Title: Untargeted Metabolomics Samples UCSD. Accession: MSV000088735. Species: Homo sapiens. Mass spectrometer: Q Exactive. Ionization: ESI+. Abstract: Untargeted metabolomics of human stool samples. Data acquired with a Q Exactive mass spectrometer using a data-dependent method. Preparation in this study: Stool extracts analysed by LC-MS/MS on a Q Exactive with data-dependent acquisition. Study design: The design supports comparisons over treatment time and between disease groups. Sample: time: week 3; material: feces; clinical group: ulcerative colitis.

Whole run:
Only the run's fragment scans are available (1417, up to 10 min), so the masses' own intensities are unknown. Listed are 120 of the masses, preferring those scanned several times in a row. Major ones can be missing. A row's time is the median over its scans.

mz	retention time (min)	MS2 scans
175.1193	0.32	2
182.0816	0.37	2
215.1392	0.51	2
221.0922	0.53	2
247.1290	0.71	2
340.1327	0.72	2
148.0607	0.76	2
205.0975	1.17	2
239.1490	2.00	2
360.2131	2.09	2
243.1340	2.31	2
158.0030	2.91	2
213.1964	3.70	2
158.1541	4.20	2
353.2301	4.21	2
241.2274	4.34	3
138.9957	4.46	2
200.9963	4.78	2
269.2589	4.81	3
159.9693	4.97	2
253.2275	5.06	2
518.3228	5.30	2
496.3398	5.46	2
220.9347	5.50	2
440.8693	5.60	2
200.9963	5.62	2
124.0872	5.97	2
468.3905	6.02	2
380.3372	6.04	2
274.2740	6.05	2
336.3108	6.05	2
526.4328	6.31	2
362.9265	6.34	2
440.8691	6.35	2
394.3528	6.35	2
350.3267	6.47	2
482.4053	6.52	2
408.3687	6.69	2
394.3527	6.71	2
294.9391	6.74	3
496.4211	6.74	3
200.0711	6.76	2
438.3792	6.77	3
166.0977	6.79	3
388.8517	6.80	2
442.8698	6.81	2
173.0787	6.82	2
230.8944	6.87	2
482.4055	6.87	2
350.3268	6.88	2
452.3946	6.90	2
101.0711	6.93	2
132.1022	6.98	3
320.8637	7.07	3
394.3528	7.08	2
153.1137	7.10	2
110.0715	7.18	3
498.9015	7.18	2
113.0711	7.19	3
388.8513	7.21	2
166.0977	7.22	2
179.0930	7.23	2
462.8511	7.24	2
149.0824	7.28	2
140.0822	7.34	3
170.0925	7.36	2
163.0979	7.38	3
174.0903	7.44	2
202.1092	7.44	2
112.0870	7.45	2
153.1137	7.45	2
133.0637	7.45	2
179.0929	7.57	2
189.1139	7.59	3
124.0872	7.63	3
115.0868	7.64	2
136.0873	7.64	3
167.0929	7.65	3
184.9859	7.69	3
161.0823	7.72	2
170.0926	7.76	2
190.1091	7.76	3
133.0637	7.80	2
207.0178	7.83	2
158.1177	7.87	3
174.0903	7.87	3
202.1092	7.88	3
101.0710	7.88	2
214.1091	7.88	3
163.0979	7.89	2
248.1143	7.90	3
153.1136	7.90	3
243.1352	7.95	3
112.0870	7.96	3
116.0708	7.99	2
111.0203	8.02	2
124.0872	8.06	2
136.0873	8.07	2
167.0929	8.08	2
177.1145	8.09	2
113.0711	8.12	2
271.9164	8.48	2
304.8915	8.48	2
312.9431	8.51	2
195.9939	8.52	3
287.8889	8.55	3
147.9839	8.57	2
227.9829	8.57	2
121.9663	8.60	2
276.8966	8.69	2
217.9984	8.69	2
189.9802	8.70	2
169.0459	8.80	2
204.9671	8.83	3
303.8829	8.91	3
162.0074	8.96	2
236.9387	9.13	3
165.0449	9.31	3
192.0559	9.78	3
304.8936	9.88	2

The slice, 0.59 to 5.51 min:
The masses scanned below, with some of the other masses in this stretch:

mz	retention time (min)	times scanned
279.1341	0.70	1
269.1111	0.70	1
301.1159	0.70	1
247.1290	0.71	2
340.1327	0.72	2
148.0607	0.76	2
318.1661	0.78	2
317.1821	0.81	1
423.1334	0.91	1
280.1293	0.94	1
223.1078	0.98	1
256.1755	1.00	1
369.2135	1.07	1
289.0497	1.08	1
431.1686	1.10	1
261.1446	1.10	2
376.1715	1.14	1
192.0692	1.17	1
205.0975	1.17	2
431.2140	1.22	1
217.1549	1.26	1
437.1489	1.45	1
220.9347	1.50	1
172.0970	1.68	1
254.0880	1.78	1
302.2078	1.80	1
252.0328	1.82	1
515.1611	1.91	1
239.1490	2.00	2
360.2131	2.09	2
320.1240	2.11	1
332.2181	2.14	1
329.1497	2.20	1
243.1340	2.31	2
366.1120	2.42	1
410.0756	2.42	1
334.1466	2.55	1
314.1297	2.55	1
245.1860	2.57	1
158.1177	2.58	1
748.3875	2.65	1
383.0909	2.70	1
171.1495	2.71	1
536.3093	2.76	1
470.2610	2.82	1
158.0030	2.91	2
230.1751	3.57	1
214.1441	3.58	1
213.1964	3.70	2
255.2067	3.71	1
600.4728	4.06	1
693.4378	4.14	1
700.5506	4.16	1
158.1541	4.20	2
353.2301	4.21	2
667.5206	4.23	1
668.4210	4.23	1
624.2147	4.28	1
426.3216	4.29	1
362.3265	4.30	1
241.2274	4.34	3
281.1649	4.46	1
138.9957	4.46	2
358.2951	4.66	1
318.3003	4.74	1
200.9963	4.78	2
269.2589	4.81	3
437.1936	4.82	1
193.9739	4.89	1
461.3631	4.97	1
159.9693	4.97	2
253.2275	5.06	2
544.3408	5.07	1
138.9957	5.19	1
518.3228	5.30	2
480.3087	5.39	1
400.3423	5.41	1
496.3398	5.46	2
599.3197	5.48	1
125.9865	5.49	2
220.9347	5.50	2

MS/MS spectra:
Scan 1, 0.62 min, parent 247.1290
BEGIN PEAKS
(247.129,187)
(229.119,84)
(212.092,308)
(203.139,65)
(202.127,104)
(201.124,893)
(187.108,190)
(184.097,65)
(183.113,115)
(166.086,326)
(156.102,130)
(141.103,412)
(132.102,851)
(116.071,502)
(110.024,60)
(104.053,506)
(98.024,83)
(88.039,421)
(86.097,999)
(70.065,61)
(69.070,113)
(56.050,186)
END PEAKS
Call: [M+H]+ of C10H18N2O5; a weak lead is Asp-Ile, CCC(C)C(NC(=O)C(N)CC(=O)O)C(=O)O or something close to it. Estimated probability 0.63.
Peak formulas, by exact mass: 56.050 C3H6N+; 69.070 C5H9+; 70.065 C4H8N+; 86.097 C5H12N+; 88.039 C3H6NO2+; 98.024 C4H4NO2+; 110.024 C5H4NO2+; 116.071 C5H10NO2+; 132.102 C6H14NO2+; 141.103 C7H13N2O+; 156.102 C8H14NO2+ (C2H5NO3 lost); 166.086 C9H12NO2+; 183.113 C9H15N2O2+ (CH2O2 + H2O lost); 184.097 C9H14NO3+ (CH5NO2 lost); 187.108 C8H15N2O3+ (C2H4O2 lost); 201.124 C9H17N2O3+ (CH2O2 lost); 203.139 C9H19N2O3+ (CO2 lost); 212.092 C10H14NO4+ (H2O + NH3 lost); 229.119 C10H17N2O4+ (H2O lost); 247.129 precursor

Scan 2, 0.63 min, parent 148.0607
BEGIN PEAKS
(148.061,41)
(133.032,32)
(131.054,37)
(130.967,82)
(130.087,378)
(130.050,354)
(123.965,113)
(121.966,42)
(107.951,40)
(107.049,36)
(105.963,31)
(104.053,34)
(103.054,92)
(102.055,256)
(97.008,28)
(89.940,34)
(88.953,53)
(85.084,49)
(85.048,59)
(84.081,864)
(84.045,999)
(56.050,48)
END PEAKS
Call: Best structure, with high confidence: glutamic acid, NC(CCC(=O)O)C(=O)O (C5H9NO4, [M+H]+). Estimated probability 0.94.
Structure candidates for C5H9NO4 [M+H]+, most likely first: glutamic acid, NC(CCC(=O)O)C(=O)O, p=0.94; other, p=0.06
Peak formulas, by exact mass: 56.050 C3H6N+ (C2H4O4 lost); 84.045 C4H6NO+ (CH2O2 + H2O lost); 102.055 C4H8NO2+ (CH2O2 lost); 130.050 C5H8NO3+ (H2O lost); 148.061 precursor

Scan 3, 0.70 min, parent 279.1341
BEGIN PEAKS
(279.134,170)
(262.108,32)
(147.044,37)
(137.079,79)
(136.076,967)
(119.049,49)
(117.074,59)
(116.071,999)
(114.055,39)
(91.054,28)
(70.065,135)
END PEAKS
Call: Neutral formula C14H18N2O4 ([M+H]+); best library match tyrosyl-proline, SMILES NC(Cc1ccc(O)cc1)C(=O)N1CCCC1C(=O)O.
Peak formulas, by exact mass: 70.065 C4H8N+ pyrrolinium (proline/pyrrolidine immonium); 91.054 C7H7+ benzyl/tropylium; 114.055 C5H8NO2+ from *N1CCCC1C(=O)O; 116.071 C5H10NO2+ from *N1CCCC1C(=O)O; 119.049 C8H7O+; 136.076 C8H10NO+ tyrosine immonium; 147.044 C9H7O2+; 262.108 C14H16NO4+ (NH3 lost); 279.134 precursor

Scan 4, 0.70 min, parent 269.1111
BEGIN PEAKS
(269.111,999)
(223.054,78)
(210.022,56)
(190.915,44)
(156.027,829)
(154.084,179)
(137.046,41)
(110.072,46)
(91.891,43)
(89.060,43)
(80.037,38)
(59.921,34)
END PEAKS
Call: Appears at about the same time as scan 1, and together they fit one molecule, C10H18N2O5, as [M+H]+ there and [M+Na]+ here. So this ion is probably C10H18N2NaO5+.
Structure candidates for C10H18N2O5 [M+Na]+, most likely first: aspartylleucine, CC(C)CC(NC(=O)C(N)CC(=O)O)C(=O)O, p=0.07; Ile-Asp, CCC(C)C(N)C(=O)NC(CC(=O)O)C(=O)O, p=0.03; other, p=0.90
Peak formulas, by exact mass: 89.060 C4H9O2+; 154.084 C6H13NNaO2+; 156.027 C4H7NNaO4+; 269.111 precursor

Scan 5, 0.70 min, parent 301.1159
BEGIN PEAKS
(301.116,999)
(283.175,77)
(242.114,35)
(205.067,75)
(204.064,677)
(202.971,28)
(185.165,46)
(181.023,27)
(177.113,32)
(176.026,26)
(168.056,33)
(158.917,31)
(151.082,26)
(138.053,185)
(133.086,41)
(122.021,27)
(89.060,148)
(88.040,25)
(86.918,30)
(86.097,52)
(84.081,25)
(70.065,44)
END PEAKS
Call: Comes out with scan 3, and together they fit one molecule, C14H18N2O4, as [M+H]+ there and [M+Na]+ here. That would make the ion C14H18N2NaO4+.
Structure candidates for C14H18N2O4 [M+Na]+, most likely first: prolyltyrosine, O=C(O)C(Cc1ccc(O)cc1)NC(=O)C1CCCN1, p=0.21; tyrosyl-proline, NC(Cc1ccc(O)cc1)C(=O)N1CCCC1C(=O)O, p=0.05; other, p=0.74
Peak formulas, by exact mass: 70.065 C4H8N+; 86.097 C5H12N+; 122.021 C4H5NNaO2+; 138.053 C5H9NNaO2+; 204.064 C9H11NNaO3+ (C5H7NO lost); 301.116 precursor

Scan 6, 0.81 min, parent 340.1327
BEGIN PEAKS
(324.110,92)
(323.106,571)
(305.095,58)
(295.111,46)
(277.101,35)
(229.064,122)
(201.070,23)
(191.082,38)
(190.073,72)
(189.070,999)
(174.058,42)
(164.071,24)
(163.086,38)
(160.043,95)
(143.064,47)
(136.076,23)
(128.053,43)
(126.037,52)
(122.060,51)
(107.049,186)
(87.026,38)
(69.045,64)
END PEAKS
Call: The ion is C15H22N3O4S+. Estimated probability 1.00.
Peak formulas, by exact mass: 69.045 C3H5N2+; 107.049 C7H7O+; 122.060 C7H8NO+; 126.037 C6H8NS+; 128.053 C6H10NS+; 143.064 C6H11N2S+; 160.043 C6H10NO2S+; 174.058 C7H12NO2S+; 189.070 C7H13N2O2S+; 229.064 C9H13N2O3S+; 295.111 C14H19N2O3S+ (CH3NO lost); 305.095 C15H17N2O3S+ (H2O + NH3 lost); 323.106 C15H19N2O4S+ (NH3 lost)

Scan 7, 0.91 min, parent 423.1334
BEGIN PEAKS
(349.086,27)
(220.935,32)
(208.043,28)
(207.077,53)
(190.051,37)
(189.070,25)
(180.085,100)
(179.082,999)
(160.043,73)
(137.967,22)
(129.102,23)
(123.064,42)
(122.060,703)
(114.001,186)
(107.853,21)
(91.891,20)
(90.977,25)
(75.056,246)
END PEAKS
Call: Ion C18H23N4O6S+, likely [M+H]+ of C18H22N4O6S; structure open. Estimated probability 1.00.
Structure candidates for C18H22N4O6S [M+H]+, most likely first: CC1(C)SC2C(NC(=O)C(NC(=O)CN)c3ccc(O)cc3)C(=O)N2C1C(=O)O (in silico), p=0.21; other, p=0.79
Peak formulas, by exact mass: 75.056 C2H7N2O+; 114.001 C4H4NOS+; 122.060 C7H8NO+; 160.043 C6H10NO2S+; 179.082 C9H11N2O2+; 207.077 C10H11N2O3+

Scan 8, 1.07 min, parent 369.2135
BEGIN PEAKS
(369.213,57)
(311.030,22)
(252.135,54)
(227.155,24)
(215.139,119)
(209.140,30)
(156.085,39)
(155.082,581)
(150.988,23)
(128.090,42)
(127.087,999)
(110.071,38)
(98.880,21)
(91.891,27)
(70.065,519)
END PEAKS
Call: Ion C17H29N4O5+, likely [M+H]+ of C17H28N4O5; structure open. Estimated probability 0.98.
Structure candidates for C17H28N4O5 [M+H]+, most likely first: CC(C)C(NC(=O)C1CCCN1C(=O)C1CCCN1C(=O)CN)C(=O)O (in silico), p=0.22; other, p=0.78
Peak formulas, by exact mass: 70.065 C4H8N+; 127.087 C6H11N2O+; 155.082 C7H11N2O2+; 215.139 C10H19N2O3+; 252.135 C12H18N3O3+; 369.213 precursor

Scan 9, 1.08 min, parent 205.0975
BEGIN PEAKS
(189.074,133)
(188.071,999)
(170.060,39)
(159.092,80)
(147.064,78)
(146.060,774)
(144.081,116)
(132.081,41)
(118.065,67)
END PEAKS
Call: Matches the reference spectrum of Tryptophan. Formula C11H12N2O2, ion [M+H]+, structure NC(Cc1c[nH]c2ccccc12)C(=O)O. Ambiguous: O=C(O)CNCc1c[nH]c2ccccc12 fits too.
Peak formulas, by exact mass: 118.065 C8H8N+ (C3H5NO2 lost); 132.081 C9H10N+ (C2H3NO2 lost); 144.081 C10H10N+ (CH3NO2 lost); 146.060 C9H8NO+ (C2H5NO lost); 159.092 C10H11N2+ (CH2O2 lost); 170.060 C11H8NO+ (H2O + NH3 lost); 188.071 C11H10NO2+ (NH3 lost)

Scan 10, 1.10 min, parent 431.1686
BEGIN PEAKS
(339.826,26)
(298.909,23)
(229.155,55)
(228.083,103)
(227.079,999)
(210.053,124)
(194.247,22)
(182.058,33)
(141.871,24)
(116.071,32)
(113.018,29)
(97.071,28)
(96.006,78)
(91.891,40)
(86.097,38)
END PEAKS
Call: Appears at about the same time as scan 9, and the two masses fit one molecule, C11H12N2O2, as [M+H]+ there and [2M+Na]+ here. The ion is then C22H24N4NaO4+.
Peak formulas, by exact mass: 96.006 C2H3NNaO2+; 210.053 C11H9NNaO2+; 227.079 C11H12N2NaO2+

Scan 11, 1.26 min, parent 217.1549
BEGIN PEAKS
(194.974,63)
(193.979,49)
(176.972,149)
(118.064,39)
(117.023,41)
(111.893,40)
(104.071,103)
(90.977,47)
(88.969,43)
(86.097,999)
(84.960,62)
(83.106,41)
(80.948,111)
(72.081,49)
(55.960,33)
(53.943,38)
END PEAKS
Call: The ion is C10H21N2O3+. Estimated probability 0.97. Class: Carboxylic acids and derivatives. This scan alone may not settle the call.
Peak formulas, by exact mass: 72.081 C4H10N+; 86.097 C5H12N+; 104.071 C4H10NO2+

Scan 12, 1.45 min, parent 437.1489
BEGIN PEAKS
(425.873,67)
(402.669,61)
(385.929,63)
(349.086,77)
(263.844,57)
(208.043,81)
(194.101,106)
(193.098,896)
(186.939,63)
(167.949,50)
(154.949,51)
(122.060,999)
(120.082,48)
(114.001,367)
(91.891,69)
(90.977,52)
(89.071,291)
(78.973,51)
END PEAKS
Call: Ion C19H25N4O6S+, likely [M+H]+ of C19H24N4O6S; structure open. Estimated probability 0.96.
Structure candidates for C19H24N4O6S [M+H]+, most likely first: CC(N)C(=O)NC(C(=O)NC1C(=O)N2C1SC(C)(C)C2C(=O)O)c1ccc(O)cc1 (in silico), p=0.21; other, p=0.79
Peak formulas, by exact mass: 89.071 C3H9N2O+; 114.001 C4H4NOS+; 122.060 C7H8NO+; 193.098 C10H13N2O2+; 208.043 C10H10NO2S+; 349.086 C16H17N2O5S+ (C3H8N2O lost)

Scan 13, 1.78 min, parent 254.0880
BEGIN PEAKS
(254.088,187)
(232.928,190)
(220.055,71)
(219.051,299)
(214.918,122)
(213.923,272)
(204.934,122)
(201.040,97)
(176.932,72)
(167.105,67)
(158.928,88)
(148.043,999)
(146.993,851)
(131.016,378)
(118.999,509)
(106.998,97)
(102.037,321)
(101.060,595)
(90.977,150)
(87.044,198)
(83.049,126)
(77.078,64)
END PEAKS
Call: Neutral losses: H2O + NH3 to 219.051. By mass alone: 87.044 C4H7O2+.

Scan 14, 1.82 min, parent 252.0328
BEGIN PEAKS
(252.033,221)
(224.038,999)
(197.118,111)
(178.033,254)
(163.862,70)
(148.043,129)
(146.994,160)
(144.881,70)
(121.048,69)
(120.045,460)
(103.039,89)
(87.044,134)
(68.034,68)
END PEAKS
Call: Best formula C11H9NO4S as [M+H]+; not identified further.
Peak formulas, by exact mass: 120.045 C7H6NO+; 178.033 C9H8NOS+ (C2H2O3 lost); 224.038 C10H10NO3S+ (CO lost); 252.033 precursor

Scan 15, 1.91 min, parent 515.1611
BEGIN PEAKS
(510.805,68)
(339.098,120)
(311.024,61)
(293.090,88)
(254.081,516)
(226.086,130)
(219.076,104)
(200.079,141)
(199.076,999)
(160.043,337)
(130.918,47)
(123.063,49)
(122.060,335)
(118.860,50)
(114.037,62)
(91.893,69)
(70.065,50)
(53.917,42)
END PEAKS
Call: Ranked ion formulas (unconfirmed): C27H28N2NaO5S+, score 0.20. By mass alone: 122.060 C7H8NO+, 70.065 C4H8N+.

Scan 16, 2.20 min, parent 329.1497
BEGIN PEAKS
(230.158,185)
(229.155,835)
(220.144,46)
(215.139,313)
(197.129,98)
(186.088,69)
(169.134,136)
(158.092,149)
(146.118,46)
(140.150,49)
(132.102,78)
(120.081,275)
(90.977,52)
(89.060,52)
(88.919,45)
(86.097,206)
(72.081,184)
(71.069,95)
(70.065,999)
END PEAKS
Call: Ion formula probably C18H21N2O4+. Estimated probability 0.56.
Peak formulas, by exact mass: 70.065 C4H8N+; 72.081 C4H10N+; 86.097 C5H12N+; 120.081 C8H10N+; 132.102 C6H14NO2+; 197.129 C10H17N2O2+

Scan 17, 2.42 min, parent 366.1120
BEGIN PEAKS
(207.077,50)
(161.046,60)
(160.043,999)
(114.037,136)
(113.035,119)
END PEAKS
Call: Ion C16H20N3O5S+, likely [M+H]+ of C16H19N3O5S; structure open. Estimated probability 0.99.
Structure candidates for C16H19N3O5S [M+H]+, most likely first: amoxicillin diketopiperazine, CC1(C)SC(C2NC(=O)C(c3ccc(O)cc3)NC2=O)NC1C(=O)O, p=0.18; other, p=0.82
Peak formulas, by exact mass: 113.035 C4H5N2O2+; 114.037 C5H8NS+; 160.043 C6H10NO2S+; 207.077 C10H11N2O3+

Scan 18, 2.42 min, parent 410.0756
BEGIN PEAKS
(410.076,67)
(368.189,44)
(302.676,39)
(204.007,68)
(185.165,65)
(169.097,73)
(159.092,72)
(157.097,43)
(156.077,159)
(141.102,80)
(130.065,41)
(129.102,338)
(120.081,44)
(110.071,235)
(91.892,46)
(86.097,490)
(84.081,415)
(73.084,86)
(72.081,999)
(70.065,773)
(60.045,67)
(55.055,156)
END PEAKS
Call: Comes out with scan 17, and the two masses fit one molecule, C16H19N3O5S, as [M+H]+ there and [M+2Na-H]+ here. From this scan alone: Ranked ion formulas (unconfirmed): C18H21ClN3O2S2+, score 0.33. By mass alone: 169.097 C8H13N2O2+, 159.092 C10H11N2+, 156.077 C6H10N3O2+, 141.102 C7H13N2O+, 129.102 C6H13N2O+, 110.071 C5H8N3+, 86.097 C5H12N+, 84.081 C5H10N+, 72.081 C4H10N+, 70.065 C4H8N+, 60.045 C2H6NO+, 55.055 C4H7+. Possible markers: 110.071 (histidine immonium), 86.097 (leucine or isoleucine immonium), 84.081 (lysine or pipecolate immonium).

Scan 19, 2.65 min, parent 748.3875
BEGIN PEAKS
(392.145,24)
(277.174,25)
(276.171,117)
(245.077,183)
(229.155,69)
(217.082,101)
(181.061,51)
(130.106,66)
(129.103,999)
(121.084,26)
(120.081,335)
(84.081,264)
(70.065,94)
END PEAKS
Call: The ion is C35H54N7O11+. Estimated probability 0.99.
Peak formulas, by exact mass: 70.065 C4H8N+; 84.081 C5H10N+; 120.081 C8H10N+; 129.103 C6H13N2O+; 181.061 C8H9N2O3+; 217.082 C8H13N2O5+; 229.155 C11H21N2O3+; 245.077 C9H13N2O6+; 276.171 C15H22N3O2+

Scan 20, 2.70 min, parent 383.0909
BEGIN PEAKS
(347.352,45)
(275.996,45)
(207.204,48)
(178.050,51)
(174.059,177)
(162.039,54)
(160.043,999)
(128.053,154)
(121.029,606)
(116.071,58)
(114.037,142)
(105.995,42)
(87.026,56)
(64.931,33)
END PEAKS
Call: Ion C16H19N2O7S+, likely [M+H]+ of C16H18N2O7S; structure open. Estimated probability 0.95.
Structure candidates for C16H18N2O7S [M+H]+, most likely first: CC1(C)SC(C(NC(=O)C(=O)c2ccc(O)cc2)C(=O)O)NC1C(=O)O (in silico), p=0.22; other, p=0.78
Peak formulas, by exact mass: 87.026 C4H7S+; 114.037 C5H8NS+; 116.071 C5H10NO2+; 121.029 C7H5O2+; 128.053 C6H10NS+; 160.043 C6H10NO2S+; 174.059 C7H12NO2S+; 178.050 C9H8NO3+

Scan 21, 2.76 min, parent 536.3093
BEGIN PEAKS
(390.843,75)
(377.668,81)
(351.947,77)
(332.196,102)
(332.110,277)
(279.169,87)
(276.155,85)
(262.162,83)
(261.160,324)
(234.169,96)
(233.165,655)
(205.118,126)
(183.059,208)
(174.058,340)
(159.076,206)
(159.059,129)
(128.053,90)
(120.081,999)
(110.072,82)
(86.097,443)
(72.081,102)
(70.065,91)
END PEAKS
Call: Ion C26H42N5O7+, likely [M+H]+ of C26H41N5O7; structure open. This scan alone may not settle the call. Estimated probability 0.80.
Peak formulas, by exact mass: 70.065 C4H8N+; 72.081 C4H10N+; 86.097 C5H12N+; 110.072 C5H8N3+; 120.081 C8H10N+; 159.076 C6H11N2O3+; 205.118 C8H17N2O4+; 233.165 C14H21N2O+; 261.160 C15H21N2O2+; 276.155 C11H22N3O5+

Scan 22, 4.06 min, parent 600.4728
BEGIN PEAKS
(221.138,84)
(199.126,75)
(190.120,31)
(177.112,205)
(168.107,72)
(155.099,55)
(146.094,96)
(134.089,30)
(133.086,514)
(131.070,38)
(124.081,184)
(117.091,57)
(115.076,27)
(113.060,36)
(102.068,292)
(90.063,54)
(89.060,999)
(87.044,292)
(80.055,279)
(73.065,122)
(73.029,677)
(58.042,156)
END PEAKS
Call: By mass alone: 133.086 C6H13O3+, 117.091 C6H13O2+, 89.060 C4H9O2+, 87.044 C4H7O2+, 73.065 C4H9O+, 73.029 C3H5O2+. Possible markers: 133.086 (polyethylene glycol unit), 89.060 (polyethylene glycol unit).

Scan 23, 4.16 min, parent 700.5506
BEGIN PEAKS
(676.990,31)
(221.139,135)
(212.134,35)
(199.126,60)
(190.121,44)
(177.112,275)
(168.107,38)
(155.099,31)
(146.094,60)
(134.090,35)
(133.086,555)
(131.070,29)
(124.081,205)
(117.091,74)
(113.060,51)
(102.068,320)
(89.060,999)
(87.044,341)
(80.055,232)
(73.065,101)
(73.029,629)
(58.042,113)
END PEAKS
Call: By mass alone: 133.086 C6H13O3+, 117.091 C6H13O2+, 113.060 C6H9O2+, 89.060 C4H9O2+, 87.044 C4H7O2+, 73.065 C4H9O+, 73.029 C3H5O2+. Possible markers: 133.086 (polyethylene glycol unit), 89.060 (polyethylene glycol unit).

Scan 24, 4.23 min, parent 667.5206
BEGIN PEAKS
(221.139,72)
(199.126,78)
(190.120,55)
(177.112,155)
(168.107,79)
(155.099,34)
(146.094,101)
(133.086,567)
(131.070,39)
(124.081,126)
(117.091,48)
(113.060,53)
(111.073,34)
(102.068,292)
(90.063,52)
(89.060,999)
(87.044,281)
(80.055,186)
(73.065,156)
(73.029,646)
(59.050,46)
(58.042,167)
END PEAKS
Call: By mass alone: 133.086 C6H13O3+, 113.060 C6H9O2+, 89.060 C4H9O2+, 87.044 C4H7O2+, 73.065 C4H9O+, 73.029 C3H5O2+. Possible markers: 133.086 (polyethylene glycol unit), 89.060 (polyethylene glycol unit).

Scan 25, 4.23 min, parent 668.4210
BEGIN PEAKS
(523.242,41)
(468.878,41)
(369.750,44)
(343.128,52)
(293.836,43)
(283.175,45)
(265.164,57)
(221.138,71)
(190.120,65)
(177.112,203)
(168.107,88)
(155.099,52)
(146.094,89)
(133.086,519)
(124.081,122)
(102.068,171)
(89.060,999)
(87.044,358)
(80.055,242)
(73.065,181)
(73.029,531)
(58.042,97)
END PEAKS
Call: By mass alone: 133.086 C6H13O3+, 89.060 C4H9O2+, 87.044 C4H7O2+, 73.065 C4H9O+, 73.029 C3H5O2+. Possible markers: 133.086 (polyethylene glycol unit), 89.060 (polyethylene glycol unit).

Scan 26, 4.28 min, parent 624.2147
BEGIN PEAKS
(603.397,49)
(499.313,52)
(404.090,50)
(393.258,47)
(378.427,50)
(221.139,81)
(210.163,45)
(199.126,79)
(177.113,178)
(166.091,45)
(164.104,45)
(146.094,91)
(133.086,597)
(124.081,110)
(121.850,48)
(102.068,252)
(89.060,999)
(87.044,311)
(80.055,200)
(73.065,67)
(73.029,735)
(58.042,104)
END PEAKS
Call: By mass alone: 133.086 C6H13O3+, 89.060 C4H9O2+, 87.044 C4H7O2+, 73.065 C4H9O+, 73.029 C3H5O2+. Possible markers: 133.086 (polyethylene glycol unit), 89.060 (polyethylene glycol unit).

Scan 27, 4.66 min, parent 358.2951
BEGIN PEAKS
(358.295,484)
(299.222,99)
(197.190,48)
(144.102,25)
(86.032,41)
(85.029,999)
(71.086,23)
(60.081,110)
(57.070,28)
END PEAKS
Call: [M+H]+ of CAR 13:0, C20H39NO4 (rule-based lipid annotation).
Peak formulas, by exact mass: 60.081 C3H10N+; 85.029 C4H5O2+; 197.190 C13H25O+; 299.222 C17H31O4+ (C3H9N lost); 358.295 precursor

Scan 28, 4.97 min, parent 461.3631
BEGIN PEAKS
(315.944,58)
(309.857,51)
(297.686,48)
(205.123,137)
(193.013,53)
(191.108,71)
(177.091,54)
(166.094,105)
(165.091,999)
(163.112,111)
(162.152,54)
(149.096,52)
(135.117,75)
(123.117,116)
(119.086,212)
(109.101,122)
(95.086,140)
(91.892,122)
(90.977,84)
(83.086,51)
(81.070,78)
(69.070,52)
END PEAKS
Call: Ion C29H49O4+, likely [M+H]+ of C29H48O4; structure open. Estimated probability 0.81. Class: Prenol lipids.
Structure candidates for C29H48O4 [M+H]+, most likely first: 13'-carboxy-alpha-tocopherol, Cc1c(C)c2c(c(C)c1O)CCC(C)(CCCC(C)CCCC(C)CCCC(C)C(=O)O)O2, p=0.32; other, p=0.68
Peak formulas, by exact mass: 69.070 C5H9+; 81.070 C6H9+; 83.086 C6H11+; 95.086 C7H11+; 109.101 C8H13+; 119.086 C9H11+; 123.117 C9H15+; 135.117 C10H15+; 149.096 C10H13O+; 163.112 C11H15O+; 165.091 C10H13O2+; 177.091 C11H13O2+; 191.108 C12H15O2+; 205.123 C13H17O2+

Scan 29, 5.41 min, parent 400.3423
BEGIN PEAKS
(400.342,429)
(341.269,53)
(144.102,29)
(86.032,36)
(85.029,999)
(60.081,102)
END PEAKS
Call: The ion is C23H46NO4+. Estimated probability 1.00.
Peak formulas, by exact mass: 60.081 C3H10N+; 85.029 C4H5O2+; 341.269 C20H37O4+ (C3H9N lost); 400.342 precursor

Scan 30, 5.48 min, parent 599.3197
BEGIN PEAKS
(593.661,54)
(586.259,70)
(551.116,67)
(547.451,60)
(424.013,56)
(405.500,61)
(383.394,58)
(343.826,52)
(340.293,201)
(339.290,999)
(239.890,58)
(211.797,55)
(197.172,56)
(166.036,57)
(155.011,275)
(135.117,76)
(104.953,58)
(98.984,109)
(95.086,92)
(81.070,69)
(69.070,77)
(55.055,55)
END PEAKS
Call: Probably LPI 18:1, C27H51O12P, as [M+H]+. Estimated probability 0.76.
Peak formulas, by exact mass: 55.055 C4H7+; 69.070 C5H9+; 81.070 C6H9+; 95.086 C7H11+; 98.984 H4O4P+; 135.117 C10H15+; 155.011 C3H8O5P+; 339.290 C21H39O3+

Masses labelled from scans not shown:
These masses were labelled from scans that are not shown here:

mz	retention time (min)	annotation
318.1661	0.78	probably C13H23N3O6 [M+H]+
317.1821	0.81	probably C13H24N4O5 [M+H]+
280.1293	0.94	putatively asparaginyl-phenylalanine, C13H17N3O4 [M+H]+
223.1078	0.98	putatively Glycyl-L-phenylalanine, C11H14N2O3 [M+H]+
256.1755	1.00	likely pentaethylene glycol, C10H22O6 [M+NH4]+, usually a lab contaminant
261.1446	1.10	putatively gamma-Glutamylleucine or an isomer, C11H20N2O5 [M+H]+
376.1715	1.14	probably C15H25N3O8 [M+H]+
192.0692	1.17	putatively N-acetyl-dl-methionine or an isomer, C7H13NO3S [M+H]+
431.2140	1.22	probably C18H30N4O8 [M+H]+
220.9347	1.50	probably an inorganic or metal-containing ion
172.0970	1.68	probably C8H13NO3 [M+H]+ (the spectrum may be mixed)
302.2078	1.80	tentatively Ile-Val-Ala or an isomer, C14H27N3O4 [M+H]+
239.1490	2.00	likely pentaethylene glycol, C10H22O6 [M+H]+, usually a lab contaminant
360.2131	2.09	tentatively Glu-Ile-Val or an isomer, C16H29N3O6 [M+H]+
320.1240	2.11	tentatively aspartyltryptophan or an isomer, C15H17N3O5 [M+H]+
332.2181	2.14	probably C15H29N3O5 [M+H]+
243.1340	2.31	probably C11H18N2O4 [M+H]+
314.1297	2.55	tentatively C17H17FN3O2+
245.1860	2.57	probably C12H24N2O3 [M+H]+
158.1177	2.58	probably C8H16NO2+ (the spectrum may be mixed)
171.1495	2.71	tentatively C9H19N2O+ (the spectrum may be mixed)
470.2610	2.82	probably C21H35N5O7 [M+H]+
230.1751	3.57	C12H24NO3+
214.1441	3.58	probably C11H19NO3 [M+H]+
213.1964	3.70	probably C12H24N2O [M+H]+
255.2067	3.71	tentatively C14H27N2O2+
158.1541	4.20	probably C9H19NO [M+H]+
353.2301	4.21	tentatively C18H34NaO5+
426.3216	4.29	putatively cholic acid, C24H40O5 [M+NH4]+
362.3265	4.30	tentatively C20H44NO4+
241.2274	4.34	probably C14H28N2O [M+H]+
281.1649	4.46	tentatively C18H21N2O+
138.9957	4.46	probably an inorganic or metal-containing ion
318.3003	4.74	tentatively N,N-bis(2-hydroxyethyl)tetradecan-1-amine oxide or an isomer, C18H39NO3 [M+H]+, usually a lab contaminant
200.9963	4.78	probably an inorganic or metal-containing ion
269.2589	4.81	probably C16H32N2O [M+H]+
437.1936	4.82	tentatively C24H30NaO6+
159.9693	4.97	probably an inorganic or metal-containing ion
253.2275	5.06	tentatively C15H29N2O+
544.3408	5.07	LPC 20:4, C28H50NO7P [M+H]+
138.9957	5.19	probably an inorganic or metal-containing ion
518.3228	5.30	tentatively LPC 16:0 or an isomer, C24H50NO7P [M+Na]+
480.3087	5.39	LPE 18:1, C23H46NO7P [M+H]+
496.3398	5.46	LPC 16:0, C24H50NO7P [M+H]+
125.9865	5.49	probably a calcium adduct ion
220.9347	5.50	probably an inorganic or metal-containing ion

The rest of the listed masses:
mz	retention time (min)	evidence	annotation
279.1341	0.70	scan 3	putatively tyrosyl-proline, C14H18N2O4 [M+H]+
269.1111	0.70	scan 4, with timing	probably [M+Na]+ of the molecule that gives 247.1290 (tentatively Asp-Ile or an isomer)
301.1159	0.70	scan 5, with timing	probably [M+Na]+ of the molecule that gives 279.1341 (putatively tyrosyl-proline)
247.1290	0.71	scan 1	tentatively Asp-Ile or an isomer, C10H18N2O5 [M+H]+
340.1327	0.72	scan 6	C15H22N3O4S+
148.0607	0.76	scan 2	glutamic acid, C5H9NO4 [M+H]+
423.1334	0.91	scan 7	probably C18H22N4O6S [M+H]+
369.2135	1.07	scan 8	probably C17H28N4O5 [M+H]+
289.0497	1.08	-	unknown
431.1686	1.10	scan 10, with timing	probably [2M+Na]+ of the molecule that gives 205.0975 (putatively Tryptophan or an isomer)
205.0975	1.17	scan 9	putatively Tryptophan or an isomer, C11H12N2O2 [M+H]+
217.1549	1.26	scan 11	probably C10H21N2O3+
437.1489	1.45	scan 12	probably C19H24N4O6S [M+H]+
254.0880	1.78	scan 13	unknown
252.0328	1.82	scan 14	probably C11H9NO4S [M+H]+
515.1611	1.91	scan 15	unknown
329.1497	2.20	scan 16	tentatively C18H21N2O4+
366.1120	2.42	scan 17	probably C16H19N3O5S [M+H]+
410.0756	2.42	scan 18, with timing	probably [M+2Na-H]+ of the molecule that gives 366.1120 (C16H19N3O5S)
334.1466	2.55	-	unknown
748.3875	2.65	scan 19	C35H54N7O11+
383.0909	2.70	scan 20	probably C16H18N2O7S [M+H]+
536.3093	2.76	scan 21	probably C26H41N5O7 [M+H]+
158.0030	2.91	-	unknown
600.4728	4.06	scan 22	unknown
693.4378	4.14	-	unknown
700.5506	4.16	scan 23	unknown
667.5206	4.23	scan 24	unknown
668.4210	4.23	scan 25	unknown
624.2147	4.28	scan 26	unknown
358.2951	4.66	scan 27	CAR 13:0, C20H39NO4 [M+H]+
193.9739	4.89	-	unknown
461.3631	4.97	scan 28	probably C29H48O4 [M+H]+
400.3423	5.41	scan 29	C23H46NO4+
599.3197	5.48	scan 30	likely LPI 18:1, C27H51O12P [M+H]+

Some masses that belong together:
- At 0.70 min, 2 masses probably come from one molecule, putatively tyrosyl-proline (C14H18N2O4): 279.1341 [M+H]+ and 301.1159 [M+Na]+.
- At 0.71 min, 2 masses probably come from one molecule, tentatively Asp-Ile or an isomer (C10H18N2O5): 247.1290 [M+H]+ and 269.1111 [M+Na]+.
- At 1.17 min, 2 masses probably come from one molecule, putatively Tryptophan or an isomer (C11H12N2O2): 205.0975 [M+H]+ and 431.1686 [2M+Na]+.
- At 2.42 min, 2 masses probably come from one molecule, C16H19N3O5S: 366.1120 [M+H]+ and 410.0756 [M+2Na-H]+.